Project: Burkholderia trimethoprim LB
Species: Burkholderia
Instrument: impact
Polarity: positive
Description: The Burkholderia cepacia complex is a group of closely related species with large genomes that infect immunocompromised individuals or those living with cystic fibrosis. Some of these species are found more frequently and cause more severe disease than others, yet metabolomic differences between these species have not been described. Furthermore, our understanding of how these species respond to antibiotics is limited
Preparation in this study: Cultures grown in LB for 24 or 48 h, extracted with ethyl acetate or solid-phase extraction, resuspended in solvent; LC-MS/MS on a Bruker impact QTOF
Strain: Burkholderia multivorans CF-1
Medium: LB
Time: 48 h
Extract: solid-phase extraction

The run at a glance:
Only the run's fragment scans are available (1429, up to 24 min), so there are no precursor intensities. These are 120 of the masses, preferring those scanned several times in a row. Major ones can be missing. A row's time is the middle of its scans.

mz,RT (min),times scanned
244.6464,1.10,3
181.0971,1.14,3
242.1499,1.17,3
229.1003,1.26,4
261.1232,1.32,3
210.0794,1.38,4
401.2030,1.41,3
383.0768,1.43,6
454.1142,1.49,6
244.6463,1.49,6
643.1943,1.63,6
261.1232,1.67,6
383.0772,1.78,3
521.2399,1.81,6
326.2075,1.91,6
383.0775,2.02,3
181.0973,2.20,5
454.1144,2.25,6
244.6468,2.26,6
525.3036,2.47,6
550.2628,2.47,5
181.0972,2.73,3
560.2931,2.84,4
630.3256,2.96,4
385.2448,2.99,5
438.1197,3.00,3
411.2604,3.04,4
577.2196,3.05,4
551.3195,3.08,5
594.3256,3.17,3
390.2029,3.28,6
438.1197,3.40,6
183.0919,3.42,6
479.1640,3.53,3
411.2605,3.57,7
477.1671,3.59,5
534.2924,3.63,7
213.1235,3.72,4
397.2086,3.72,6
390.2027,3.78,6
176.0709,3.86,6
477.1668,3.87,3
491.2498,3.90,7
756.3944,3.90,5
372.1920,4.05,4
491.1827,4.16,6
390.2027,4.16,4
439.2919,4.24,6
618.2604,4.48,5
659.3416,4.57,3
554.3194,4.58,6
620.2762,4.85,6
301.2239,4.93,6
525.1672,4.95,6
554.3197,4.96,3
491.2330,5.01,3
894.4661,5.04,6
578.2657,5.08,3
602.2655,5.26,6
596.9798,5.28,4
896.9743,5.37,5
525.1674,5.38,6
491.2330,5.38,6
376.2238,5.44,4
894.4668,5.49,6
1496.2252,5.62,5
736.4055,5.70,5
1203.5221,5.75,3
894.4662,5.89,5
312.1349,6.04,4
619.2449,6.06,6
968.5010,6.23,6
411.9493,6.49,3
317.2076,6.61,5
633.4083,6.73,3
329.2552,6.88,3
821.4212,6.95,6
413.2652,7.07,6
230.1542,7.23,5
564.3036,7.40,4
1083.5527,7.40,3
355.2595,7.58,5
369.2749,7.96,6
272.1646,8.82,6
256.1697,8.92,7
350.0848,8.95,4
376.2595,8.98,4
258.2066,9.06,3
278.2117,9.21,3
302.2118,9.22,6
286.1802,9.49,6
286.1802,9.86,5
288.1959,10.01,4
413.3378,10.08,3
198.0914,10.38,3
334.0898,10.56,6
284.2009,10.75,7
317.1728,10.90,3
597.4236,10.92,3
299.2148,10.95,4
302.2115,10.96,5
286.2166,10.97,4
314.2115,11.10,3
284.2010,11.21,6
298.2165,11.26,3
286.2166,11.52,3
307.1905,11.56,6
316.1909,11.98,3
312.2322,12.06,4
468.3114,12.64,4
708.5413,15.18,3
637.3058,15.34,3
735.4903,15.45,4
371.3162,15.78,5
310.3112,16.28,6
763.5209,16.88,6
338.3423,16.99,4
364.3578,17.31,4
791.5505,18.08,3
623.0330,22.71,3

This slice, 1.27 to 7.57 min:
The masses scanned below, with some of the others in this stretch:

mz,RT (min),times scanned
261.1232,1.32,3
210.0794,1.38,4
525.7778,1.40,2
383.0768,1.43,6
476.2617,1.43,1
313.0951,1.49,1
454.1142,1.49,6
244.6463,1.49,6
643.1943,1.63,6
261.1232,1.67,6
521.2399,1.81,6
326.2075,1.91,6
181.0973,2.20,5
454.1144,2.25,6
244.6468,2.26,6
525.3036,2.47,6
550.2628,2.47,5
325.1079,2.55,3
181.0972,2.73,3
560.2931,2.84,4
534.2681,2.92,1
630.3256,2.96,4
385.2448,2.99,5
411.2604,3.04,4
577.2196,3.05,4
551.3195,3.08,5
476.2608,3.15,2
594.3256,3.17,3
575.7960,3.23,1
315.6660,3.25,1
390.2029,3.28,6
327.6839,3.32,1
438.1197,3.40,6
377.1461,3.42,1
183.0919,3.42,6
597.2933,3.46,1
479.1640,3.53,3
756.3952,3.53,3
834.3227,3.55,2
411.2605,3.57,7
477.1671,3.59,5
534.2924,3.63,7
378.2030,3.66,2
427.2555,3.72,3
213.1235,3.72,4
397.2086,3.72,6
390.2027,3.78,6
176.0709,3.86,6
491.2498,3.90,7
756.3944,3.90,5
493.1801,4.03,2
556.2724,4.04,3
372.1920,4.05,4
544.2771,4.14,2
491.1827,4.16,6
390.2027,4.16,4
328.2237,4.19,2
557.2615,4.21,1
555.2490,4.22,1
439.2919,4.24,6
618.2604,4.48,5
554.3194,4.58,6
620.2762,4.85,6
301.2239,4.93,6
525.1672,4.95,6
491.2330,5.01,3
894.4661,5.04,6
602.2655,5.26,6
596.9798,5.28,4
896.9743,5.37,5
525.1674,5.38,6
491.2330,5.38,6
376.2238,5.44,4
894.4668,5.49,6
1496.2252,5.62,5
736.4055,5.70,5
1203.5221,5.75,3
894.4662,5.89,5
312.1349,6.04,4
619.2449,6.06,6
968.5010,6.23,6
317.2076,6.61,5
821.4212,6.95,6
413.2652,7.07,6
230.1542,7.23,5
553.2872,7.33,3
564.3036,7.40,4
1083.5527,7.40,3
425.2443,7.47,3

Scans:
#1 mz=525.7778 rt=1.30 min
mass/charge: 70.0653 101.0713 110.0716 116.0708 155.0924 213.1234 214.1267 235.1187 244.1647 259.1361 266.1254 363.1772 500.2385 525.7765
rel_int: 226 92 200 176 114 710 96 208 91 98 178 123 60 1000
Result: Small ions: 155.0924 C6H11N4O+, 116.0708 C5H10NO2+, 101.0713 C4H9N2O+, 70.0653 C4H8N+. Commonly read as 70.0653 (proline immonium), though other structures fit.

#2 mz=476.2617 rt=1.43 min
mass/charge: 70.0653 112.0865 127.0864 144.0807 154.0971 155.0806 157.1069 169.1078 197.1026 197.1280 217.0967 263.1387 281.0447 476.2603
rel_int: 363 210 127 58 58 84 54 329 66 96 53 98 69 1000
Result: Small ions: 169.1078 C7H13N4O+, 154.0971 C7H12N3O+, 144.0807 C10H10N+, 127.0864 C6H11N2O+, 112.0865 C5H10N3+, 70.0653 C4H8N+. Commonly read as 70.0653 (proline immonium), though other structures fit.

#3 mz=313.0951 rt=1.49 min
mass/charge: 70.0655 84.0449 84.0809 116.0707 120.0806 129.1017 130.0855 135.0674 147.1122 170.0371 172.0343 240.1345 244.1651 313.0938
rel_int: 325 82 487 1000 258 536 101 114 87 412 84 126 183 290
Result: Best ion formula, uncertain: C18H14N2NaO2+. This ion alone may not settle the call.

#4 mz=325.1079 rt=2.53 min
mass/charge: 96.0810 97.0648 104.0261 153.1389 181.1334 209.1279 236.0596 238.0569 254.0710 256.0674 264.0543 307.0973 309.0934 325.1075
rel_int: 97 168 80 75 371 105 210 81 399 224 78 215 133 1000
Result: Losses from the precursor: H2O to 307.0973. Small ions: 153.1389 C9H17N2+, 97.0648 C6H9O+, 96.0810 C6H10N+.

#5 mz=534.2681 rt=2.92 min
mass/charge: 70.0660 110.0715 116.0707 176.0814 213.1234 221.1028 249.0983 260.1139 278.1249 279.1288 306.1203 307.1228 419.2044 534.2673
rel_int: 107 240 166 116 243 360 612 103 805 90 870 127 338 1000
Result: Likely formula C24H35N7O7 ([M+H]+, ion C24H36N7O7+). Class: Polypeptides.
Annotated peaks: 70.0660 C4H8N+; 110.0715 C5H8N3+; 116.0707 C5H10NO2+; 176.0814 C9H10N3O+; 213.1234 C10H17N2O3+; 249.0983 C11H13N4O3+; 278.1249 C12H16N5O3+; 306.1203 C13H16N5O4+; 419.2044 C19H27N6O5+; 534.2673 precursor
Chance of each structure for C24H35N7O7 [M+H]+: CC(C)CC(NC(=O)CNC(=O)C(Cc1cnc[nH]1)NC(=O)C1CCC(=O)N1)C(=O)N1CCCC1C(=O)O (in silico), p=0.08; CCC(C)C(NC(=O)CNC(=O)C(Cc1cnc[nH]1)NC(=O)C1CCC(=O)N1)C(=O)N1CCCC1C(=O)O (in silico), p=0.05; something else, p=0.87

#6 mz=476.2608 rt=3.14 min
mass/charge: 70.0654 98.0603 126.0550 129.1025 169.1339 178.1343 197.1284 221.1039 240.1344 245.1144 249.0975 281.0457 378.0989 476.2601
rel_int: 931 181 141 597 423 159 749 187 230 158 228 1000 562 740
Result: Small ions: 169.1339 C9H17N2O+, 129.1025 C6H13N2O+, 126.0550 C6H8NO2+, 98.0603 C5H8NO+, 70.0654 C4H8N+. Commonly read as 70.0654 (proline immonium), though other structures fit.

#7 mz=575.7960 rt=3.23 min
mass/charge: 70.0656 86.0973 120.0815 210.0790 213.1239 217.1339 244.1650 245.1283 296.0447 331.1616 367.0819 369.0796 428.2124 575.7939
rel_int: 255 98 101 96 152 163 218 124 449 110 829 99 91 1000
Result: Small ions: 70.0656 C4H8N+. Commonly read as 70.0656 (proline immonium), though other structures fit.

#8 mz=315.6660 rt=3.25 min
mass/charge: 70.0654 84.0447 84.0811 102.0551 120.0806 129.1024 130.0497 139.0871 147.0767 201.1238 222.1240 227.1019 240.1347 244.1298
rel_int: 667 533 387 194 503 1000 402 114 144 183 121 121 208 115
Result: Small ions: 102.0551 C4H8NO2+, 84.0811 C5H10N+, 84.0447 C4H6NO+, 70.0654 C4H8N+. Commonly read as 84.0811 (lysine or pipecolate immonium), 84.0447 (glutamate or glutamine fragment), 70.0654 (proline immonium), though other structures fit.

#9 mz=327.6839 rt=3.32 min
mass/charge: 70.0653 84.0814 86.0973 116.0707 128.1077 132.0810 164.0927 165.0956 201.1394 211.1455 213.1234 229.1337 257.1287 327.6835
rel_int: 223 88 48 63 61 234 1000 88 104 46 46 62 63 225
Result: Small ions: 116.0707 C5H10NO2+, 84.0814 C5H10N+, 70.0653 C4H8N+. Commonly read as 70.0653 (proline immonium), though other structures fit.

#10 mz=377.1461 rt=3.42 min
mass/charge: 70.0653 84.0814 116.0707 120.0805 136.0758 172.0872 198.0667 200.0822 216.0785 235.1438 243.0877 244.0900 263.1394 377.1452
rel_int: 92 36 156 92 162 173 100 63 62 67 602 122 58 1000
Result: [M+H]+ of C17H20N4O6, probably Riboflavin, Cc1cc2nc3c(=O)[nH]c(=O)nc-3n(CC(O)C(O)C(O)CO)c2cc1C. Class: Pteridines and derivatives.
Annotated peaks: 70.0653 C4H8N+; 84.0814 C5H10N+; 116.0707 C5H10NO2+; 120.0805 C8H10N+; 136.0758 C8H10NO+; 172.0872 C10H10N3+; 198.0667 C11H8N3O+; 200.0822 C11H10N3O+; 216.0785 C13H12O3+•; 235.1438 C13H19N2O2+; 243.0877 C12H11N4O2+ (piece *n1c2nc(=O)[nH]c(=O)c-2nc2cc(C)c(C)cc21); 263.1394 C14H19N2O3+; 377.1452 precursor
Chance of each structure for C17H20N4O6 [M+H]+: Riboflavin, Cc1cc2nc3c(=O)[nH]c(=O)nc-3n(CC(O)C(O)C(O)CO)c2cc1C, p=0.71; Cc1cc2nc3[nH]c(=O)n(CC(O)C(O)C(O)CO)c(=O)c3nc2cc1C, p=0.10; Cc1cccc2c1nc1c(=O)n(C)c(=O)nc-1n2CC(O)C(O)C(O)CO, p=0.05; Cc1cc2nc(-c3nnco3)c(=O)n(CC(O)C(O)C(O)CO)c2cc1C, p=0.04; something else, p=0.10

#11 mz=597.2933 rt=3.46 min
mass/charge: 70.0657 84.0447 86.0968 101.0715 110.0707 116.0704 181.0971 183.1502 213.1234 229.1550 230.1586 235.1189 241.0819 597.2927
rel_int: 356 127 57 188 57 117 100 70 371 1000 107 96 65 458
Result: Small ions: 116.0704 C5H10NO2+, 110.0707 C5H8N3+, 101.0715 C4H9N2O+, 86.0968 C5H12N+, 84.0447 C4H6NO+, 70.0657 C4H8N+. Commonly read as 70.0657 (proline immonium), though other structures fit.

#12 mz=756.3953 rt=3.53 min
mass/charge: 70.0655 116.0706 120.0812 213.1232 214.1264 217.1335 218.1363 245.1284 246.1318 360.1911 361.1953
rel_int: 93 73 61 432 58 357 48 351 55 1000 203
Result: Best ion formula, uncertain: C37H54N7O10+. Class: Polypeptides.
Annotated peaks: 70.0655 C4H8N+; 116.0706 C5H10NO2+; 120.0812 C8H10N+; 213.1232 C10H17N2O3+; 217.1335 C13H17N2O+; 245.1284 C14H17N2O2+; 360.1911 C19H26N3O4+

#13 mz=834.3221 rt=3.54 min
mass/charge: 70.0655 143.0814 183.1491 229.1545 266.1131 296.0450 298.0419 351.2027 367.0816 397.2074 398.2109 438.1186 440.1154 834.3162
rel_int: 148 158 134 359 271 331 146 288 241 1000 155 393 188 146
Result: Small ions: 143.0814 C6H11N2O2+, 70.0655 C4H8N+.

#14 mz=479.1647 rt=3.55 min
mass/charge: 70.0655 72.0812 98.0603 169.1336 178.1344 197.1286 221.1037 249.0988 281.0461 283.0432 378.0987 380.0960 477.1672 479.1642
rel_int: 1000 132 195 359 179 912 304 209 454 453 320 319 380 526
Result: Small ions: 169.1336 C9H17N2O+, 98.0603 C5H8NO+, 72.0812 C4H10N+, 70.0655 C4H8N+. Commonly read as 70.0655 (proline immonium), though other structures fit.

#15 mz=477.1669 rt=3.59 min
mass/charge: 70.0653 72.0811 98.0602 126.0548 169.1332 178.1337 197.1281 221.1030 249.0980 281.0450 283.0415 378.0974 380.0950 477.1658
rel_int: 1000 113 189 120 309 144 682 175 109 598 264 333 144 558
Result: Small ions: 126.0548 C6H8NO2+, 98.0602 C5H8NO+, 72.0811 C4H10N+, 70.0653 C4H8N+. Commonly read as 70.0653 (proline immonium), though other structures fit.

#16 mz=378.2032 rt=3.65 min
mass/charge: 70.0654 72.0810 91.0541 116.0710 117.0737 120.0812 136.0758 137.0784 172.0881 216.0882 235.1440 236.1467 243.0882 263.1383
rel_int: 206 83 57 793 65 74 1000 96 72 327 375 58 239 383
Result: Likely formula C19H27N3O5 ([M+H]+, ion C19H28N3O5+). Class: Carboxylic acids and derivatives.
Annotated peaks: 70.0654 C4H8N+; 72.0810 C4H10N+; 91.0541 C7H7+; 116.0710 C5H10NO2+; 120.0812 C8H10N+; 136.0758 C8H10NO+; 235.1440 C13H19N2O2+; 243.0882 C14H13NO3+•; 263.1383 C14H19N2O3+
Chance of each structure for C19H27N3O5 [M+H]+: Val-Tyr-Pro, CC(C)C(N)C(=O)NC(Cc1ccc(O)cc1)C(=O)N1CCCC1C(=O)O, p=0.27; Tyr-Val-Pro, CC(C)C(NC(=O)C(N)Cc1ccc(O)cc1)C(=O)N1CCCC1C(=O)O, p=0.20; something else, p=0.53

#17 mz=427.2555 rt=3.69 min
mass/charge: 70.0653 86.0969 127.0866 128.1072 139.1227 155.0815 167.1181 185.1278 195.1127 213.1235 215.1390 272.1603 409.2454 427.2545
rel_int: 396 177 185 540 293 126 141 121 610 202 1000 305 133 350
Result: Likely formula C20H34N4O6 ([M+H]+, ion C20H35N4O6+). Class: Polypeptides.
Annotated peaks: 70.0653 C4H8N+; 86.0969 C5H12N+; 127.0866 C6H11N2O+; 128.1072 C7H14NO+; 139.1227 C8H15N2+; 155.0815 C7H11N2O2+; 167.1181 C9H15N2O+; 185.1278 C9H17N2O2+; 195.1127 C10H15N2O2+; 213.1235 C10H17N2O3+; 215.1390 C10H19N2O3+; 272.1603 C12H22N3O4+; 409.2454 C20H33N4O5+ (H2O lost); 427.2545 precursor
Chance of each structure for C20H34N4O6 [M+H]+: CC(=O)NC(CC(C)C)C(=O)NCC(=O)N1CCCC1C(=O)NC(C(=O)O)C(C)C (in silico), p=0.12; something else, p=0.88

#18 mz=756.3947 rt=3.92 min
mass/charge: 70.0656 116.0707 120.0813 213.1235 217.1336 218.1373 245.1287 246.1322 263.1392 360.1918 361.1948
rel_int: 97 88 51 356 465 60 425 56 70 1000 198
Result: Best ion formula, uncertain: C37H54N7O10+. Class: Polypeptides.
Annotated peaks: 70.0656 C4H8N+; 116.0707 C5H10NO2+; 120.0813 C8H10N+; 213.1235 C10H17N2O3+; 217.1336 C13H17N2O+; 245.1287 C14H17N2O2+; 263.1392 C14H19N2O3+

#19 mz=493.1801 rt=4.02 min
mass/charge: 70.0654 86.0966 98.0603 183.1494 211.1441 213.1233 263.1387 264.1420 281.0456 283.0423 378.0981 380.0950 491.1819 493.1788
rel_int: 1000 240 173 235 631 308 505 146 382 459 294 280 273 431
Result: Small ions: 98.0603 C5H8NO+, 86.0966 C5H12N+, 70.0654 C4H8N+. Commonly read as 86.0966 (leucine or isoleucine immonium), 70.0654 (proline immonium), though other structures fit.

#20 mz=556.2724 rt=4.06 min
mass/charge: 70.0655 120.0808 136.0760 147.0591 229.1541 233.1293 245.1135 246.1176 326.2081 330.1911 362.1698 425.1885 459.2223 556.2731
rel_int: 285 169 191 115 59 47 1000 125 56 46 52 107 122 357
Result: Likely formula C26H39N5O7 ([M+Na]+, ion C26H39N5NaO7+). This ion alone may not settle the call.
Annotated peaks: 70.0655 C4H8N+; 120.0808 C8H10N+; 136.0760 C8H10NO+; 229.1541 C11H21N2O3+; 245.1135 C10H17N2O5+; 425.1885 C16H28N5NaO7+•; 556.2731 precursor

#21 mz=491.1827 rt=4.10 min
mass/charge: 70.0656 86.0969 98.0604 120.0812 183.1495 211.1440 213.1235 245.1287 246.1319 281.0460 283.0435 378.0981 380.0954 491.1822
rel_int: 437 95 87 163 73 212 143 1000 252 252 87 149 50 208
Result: Small ions: 120.0812 C8H10N+, 98.0604 C5H8NO+, 86.0969 C5H12N+, 70.0656 C4H8N+. Commonly read as 120.0812 (phenylalanine immonium), 70.0656 (proline immonium), though other structures fit.

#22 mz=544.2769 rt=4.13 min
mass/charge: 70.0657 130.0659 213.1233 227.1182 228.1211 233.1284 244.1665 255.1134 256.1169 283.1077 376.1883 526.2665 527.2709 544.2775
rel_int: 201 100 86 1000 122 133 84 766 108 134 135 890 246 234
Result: Losses from the precursor: H2O to 526.2665. Small ions: 70.0657 C4H8N+. Commonly read as 70.0657 (proline immonium), though other structures fit.

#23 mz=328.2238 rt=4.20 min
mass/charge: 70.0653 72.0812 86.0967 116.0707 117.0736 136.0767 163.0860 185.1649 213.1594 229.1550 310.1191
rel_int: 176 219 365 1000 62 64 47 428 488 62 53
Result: Likely formula C16H29N3O4 ([M+H]+, ion C16H30N3O4+). Class: Carboxylic acids and derivatives.
Annotated peaks: 70.0653 C4H8N+; 72.0812 C4H10N+; 86.0967 C5H12N+; 116.0707 C5H10NO2+; 136.0767 C8H10NO+; 163.0860 C9H11N2O+; 185.1649 C10H21N2O+; 213.1594 C11H21N2O2+; 229.1550 C11H21N2O3+ (C5H9NO lost)
Chance of each structure for C16H29N3O4 [M+H]+: Ile-Val-Pro, CCC(C)C(N)C(=O)NC(C(=O)N1CCCC1C(=O)O)C(C)C, p=0.10; Val-Ile-Pro, CCC(C)C(NC(=O)C(N)C(C)C)C(=O)N1CCCC1C(=O)O, p=0.08; Leu-Val-Pro, CC(C)CC(N)C(=O)NC(C(=O)N1CCCC1C(=O)O)C(C)C, p=0.06; Val-Leu-Pro, CC(C)CC(NC(=O)C(N)C(C)C)C(=O)N1CCCC1C(=O)O, p=0.04; something else, p=0.72

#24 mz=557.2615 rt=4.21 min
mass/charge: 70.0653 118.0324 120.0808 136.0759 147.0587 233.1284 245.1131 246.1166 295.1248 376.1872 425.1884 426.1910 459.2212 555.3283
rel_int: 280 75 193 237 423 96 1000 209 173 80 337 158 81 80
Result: Small ions: 136.0759 C8H10NO+, 120.0808 C8H10N+, 70.0653 C4H8N+. Commonly read as 136.0759 (tyrosine immonium), 120.0808 (phenylalanine immonium), 70.0653 (proline immonium), though other structures fit.

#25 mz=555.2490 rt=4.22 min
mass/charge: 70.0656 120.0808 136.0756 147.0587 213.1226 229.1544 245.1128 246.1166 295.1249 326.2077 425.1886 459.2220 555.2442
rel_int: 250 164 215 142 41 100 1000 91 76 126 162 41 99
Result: Small ions: 136.0756 C8H10NO+, 120.0808 C8H10N+, 70.0656 C4H8N+. Commonly read as 136.0756 (tyrosine immonium), 120.0808 (phenylalanine immonium), 70.0656 (proline immonium), though other structures fit. Ranked ion formulas (unconfirmed): C25H39N4O8S+, score 0.12.

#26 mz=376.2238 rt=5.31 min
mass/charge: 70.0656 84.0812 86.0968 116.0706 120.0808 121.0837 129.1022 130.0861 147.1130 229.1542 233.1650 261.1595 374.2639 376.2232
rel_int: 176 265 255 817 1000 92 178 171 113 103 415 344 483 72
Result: Tentatively Phe-Leu-Pro, CC(C)CC(NC(=O)C(N)Cc1ccccc1)C(=O)N1CCCC1C(=O)O or a related isomer (C20H29N3O4, [M+H]+). Class: Carboxylic acids and derivatives.
Annotated peaks: 70.0656 C4H8N+; 84.0812 C5H10N+; 86.0968 C5H12N+; 116.0706 C5H10NO2+; 120.0808 C8H10N+; 129.1022 C6H13N2O+; 130.0861 C6H12NO2+; 147.1130 C6H15N2O2+; 229.1542 C11H21N2O3+; 233.1650 C14H21N2O+; 261.1595 C15H21N2O2+; 376.2232 precursor
Chance of each structure for C20H29N3O4 [M+H]+: Phe-Leu-Pro, CC(C)CC(NC(=O)C(N)Cc1ccccc1)C(=O)N1CCCC1C(=O)O, p=0.16; Phe-Ile-Pro, CCC(C)C(NC(=O)C(N)Cc1ccccc1)C(=O)N1CCCC1C(=O)O, p=0.12; something else, p=0.72

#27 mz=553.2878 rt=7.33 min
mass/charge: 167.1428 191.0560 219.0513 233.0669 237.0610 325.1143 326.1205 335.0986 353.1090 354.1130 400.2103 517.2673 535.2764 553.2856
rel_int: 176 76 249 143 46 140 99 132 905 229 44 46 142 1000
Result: Losses from the precursor: H2O to 535.2764. Small ions: 167.1428 C11H19O+.

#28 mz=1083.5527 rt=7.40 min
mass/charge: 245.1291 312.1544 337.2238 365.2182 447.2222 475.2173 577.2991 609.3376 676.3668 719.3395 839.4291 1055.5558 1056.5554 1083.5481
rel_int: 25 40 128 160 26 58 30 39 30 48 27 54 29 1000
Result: Best ion formula, uncertain: C55H75N10O13+.
Annotated peaks: 245.1291 C14H17N2O2+; 312.1544 C14H22N3O5+; 337.2238 C17H29N4O3+; 1055.5558 C54H75N10O12+ (CO lost); 1083.5481 precursor

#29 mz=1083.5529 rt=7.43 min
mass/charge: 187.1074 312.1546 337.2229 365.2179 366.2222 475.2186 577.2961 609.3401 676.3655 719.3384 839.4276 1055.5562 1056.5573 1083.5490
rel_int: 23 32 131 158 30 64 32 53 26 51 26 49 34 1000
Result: Best ion formula, uncertain: C55H75N10O13+.
Annotated peaks: 187.1074 C8H15N2O3+; 312.1546 C14H22N3O5+; 1055.5562 C54H75N10O12+ (CO lost); 1083.5490 precursor

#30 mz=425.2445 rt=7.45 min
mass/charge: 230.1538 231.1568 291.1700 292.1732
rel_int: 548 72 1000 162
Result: Best ion formula, uncertain: C25H33N2O4+.
Annotated peaks: 230.1538 C15H20NO+; 291.1700 C16H23N2O3+

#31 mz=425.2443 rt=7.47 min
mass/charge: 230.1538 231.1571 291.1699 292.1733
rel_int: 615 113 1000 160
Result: Best ion formula, uncertain: C25H33N2O4+.
Annotated peaks: 230.1538 C15H20NO+; 291.1699 C16H23N2O3+

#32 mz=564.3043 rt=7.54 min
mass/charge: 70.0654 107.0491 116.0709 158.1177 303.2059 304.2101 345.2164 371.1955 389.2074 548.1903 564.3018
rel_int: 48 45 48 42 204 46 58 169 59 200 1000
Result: Small ions: 158.1177 C8H16NO2+, 116.0709 C5H10NO2+, 107.0491 C7H7O+, 70.0654 C4H8N+. Commonly read as 70.0654 (proline immonium), though other structures fit.

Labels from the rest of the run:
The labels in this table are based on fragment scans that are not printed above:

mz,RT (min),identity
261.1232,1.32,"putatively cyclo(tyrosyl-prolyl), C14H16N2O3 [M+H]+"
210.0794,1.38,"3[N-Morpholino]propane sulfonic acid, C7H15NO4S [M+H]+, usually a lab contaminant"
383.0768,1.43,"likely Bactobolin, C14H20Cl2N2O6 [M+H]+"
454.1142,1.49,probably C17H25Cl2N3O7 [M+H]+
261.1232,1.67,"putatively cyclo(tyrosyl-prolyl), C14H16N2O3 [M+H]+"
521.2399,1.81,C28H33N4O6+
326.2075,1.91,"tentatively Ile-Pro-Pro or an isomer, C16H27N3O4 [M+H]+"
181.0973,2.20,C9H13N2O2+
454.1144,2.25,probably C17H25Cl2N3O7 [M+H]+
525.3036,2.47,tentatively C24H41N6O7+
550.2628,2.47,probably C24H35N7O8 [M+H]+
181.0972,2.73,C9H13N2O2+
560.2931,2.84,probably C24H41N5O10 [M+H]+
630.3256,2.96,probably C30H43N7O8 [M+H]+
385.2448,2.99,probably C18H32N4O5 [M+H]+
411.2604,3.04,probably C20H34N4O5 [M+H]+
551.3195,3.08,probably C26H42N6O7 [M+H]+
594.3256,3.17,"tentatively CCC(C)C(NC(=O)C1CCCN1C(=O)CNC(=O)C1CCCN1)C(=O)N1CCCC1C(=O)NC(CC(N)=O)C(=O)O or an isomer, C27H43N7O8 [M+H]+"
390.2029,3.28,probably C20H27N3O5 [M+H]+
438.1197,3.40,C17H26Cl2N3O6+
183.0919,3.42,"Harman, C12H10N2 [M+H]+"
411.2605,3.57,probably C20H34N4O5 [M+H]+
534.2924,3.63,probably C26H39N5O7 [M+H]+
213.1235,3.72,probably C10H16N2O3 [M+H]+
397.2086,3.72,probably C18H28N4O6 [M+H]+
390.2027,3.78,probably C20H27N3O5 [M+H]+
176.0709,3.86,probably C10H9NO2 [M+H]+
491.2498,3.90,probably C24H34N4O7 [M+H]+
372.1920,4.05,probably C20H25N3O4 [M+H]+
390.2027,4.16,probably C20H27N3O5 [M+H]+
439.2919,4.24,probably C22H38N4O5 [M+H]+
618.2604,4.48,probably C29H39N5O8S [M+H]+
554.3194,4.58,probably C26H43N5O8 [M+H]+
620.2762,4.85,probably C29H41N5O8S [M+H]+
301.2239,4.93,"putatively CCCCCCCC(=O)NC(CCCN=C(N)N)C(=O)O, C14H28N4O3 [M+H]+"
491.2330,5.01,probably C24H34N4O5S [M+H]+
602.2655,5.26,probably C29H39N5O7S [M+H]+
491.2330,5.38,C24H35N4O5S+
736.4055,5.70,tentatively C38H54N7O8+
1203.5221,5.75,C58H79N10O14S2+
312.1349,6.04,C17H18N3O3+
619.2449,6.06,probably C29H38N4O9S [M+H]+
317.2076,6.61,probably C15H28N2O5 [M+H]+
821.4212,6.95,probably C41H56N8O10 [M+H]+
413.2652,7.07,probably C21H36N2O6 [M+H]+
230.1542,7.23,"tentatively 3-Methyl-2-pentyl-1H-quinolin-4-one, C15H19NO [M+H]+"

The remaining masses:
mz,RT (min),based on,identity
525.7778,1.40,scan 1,unknown
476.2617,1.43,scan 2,unknown
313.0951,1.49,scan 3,tentatively C18H14N2NaO2+
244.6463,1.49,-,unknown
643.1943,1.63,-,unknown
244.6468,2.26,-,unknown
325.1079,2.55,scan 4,unknown
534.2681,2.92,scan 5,probably C24H35N7O7 [M+H]+
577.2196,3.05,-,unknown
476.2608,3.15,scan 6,unknown
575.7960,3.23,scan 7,unknown
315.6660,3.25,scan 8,unknown
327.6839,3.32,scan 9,unknown
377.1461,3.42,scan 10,"likely Riboflavin, C17H20N4O6 [M+H]+"
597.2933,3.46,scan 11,unknown
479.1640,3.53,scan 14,unknown
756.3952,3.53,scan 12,tentatively C37H54N7O10+
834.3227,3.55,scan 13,unknown
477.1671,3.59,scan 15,unknown
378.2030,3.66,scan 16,probably C19H27N3O5 [M+H]+
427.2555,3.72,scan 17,probably C20H34N4O6 [M+H]+
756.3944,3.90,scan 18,tentatively C37H54N7O10+
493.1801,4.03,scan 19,unknown
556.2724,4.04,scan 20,probably C26H39N5O7 [M+Na]+
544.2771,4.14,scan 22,unknown
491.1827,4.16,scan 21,unknown
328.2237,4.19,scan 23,probably C16H29N3O4 [M+H]+
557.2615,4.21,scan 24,unknown
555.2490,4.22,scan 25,unknown
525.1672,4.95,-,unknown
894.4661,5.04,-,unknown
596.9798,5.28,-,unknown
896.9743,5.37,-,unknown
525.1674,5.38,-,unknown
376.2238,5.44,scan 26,"tentatively Phe-Leu-Pro or an isomer, C20H29N3O4 [M+H]+"
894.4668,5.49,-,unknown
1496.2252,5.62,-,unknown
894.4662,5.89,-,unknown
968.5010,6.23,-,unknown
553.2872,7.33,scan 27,unknown
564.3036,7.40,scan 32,unknown
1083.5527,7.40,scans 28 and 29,tentatively C55H75N10O13+
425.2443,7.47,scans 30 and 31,tentatively C25H33N2O4+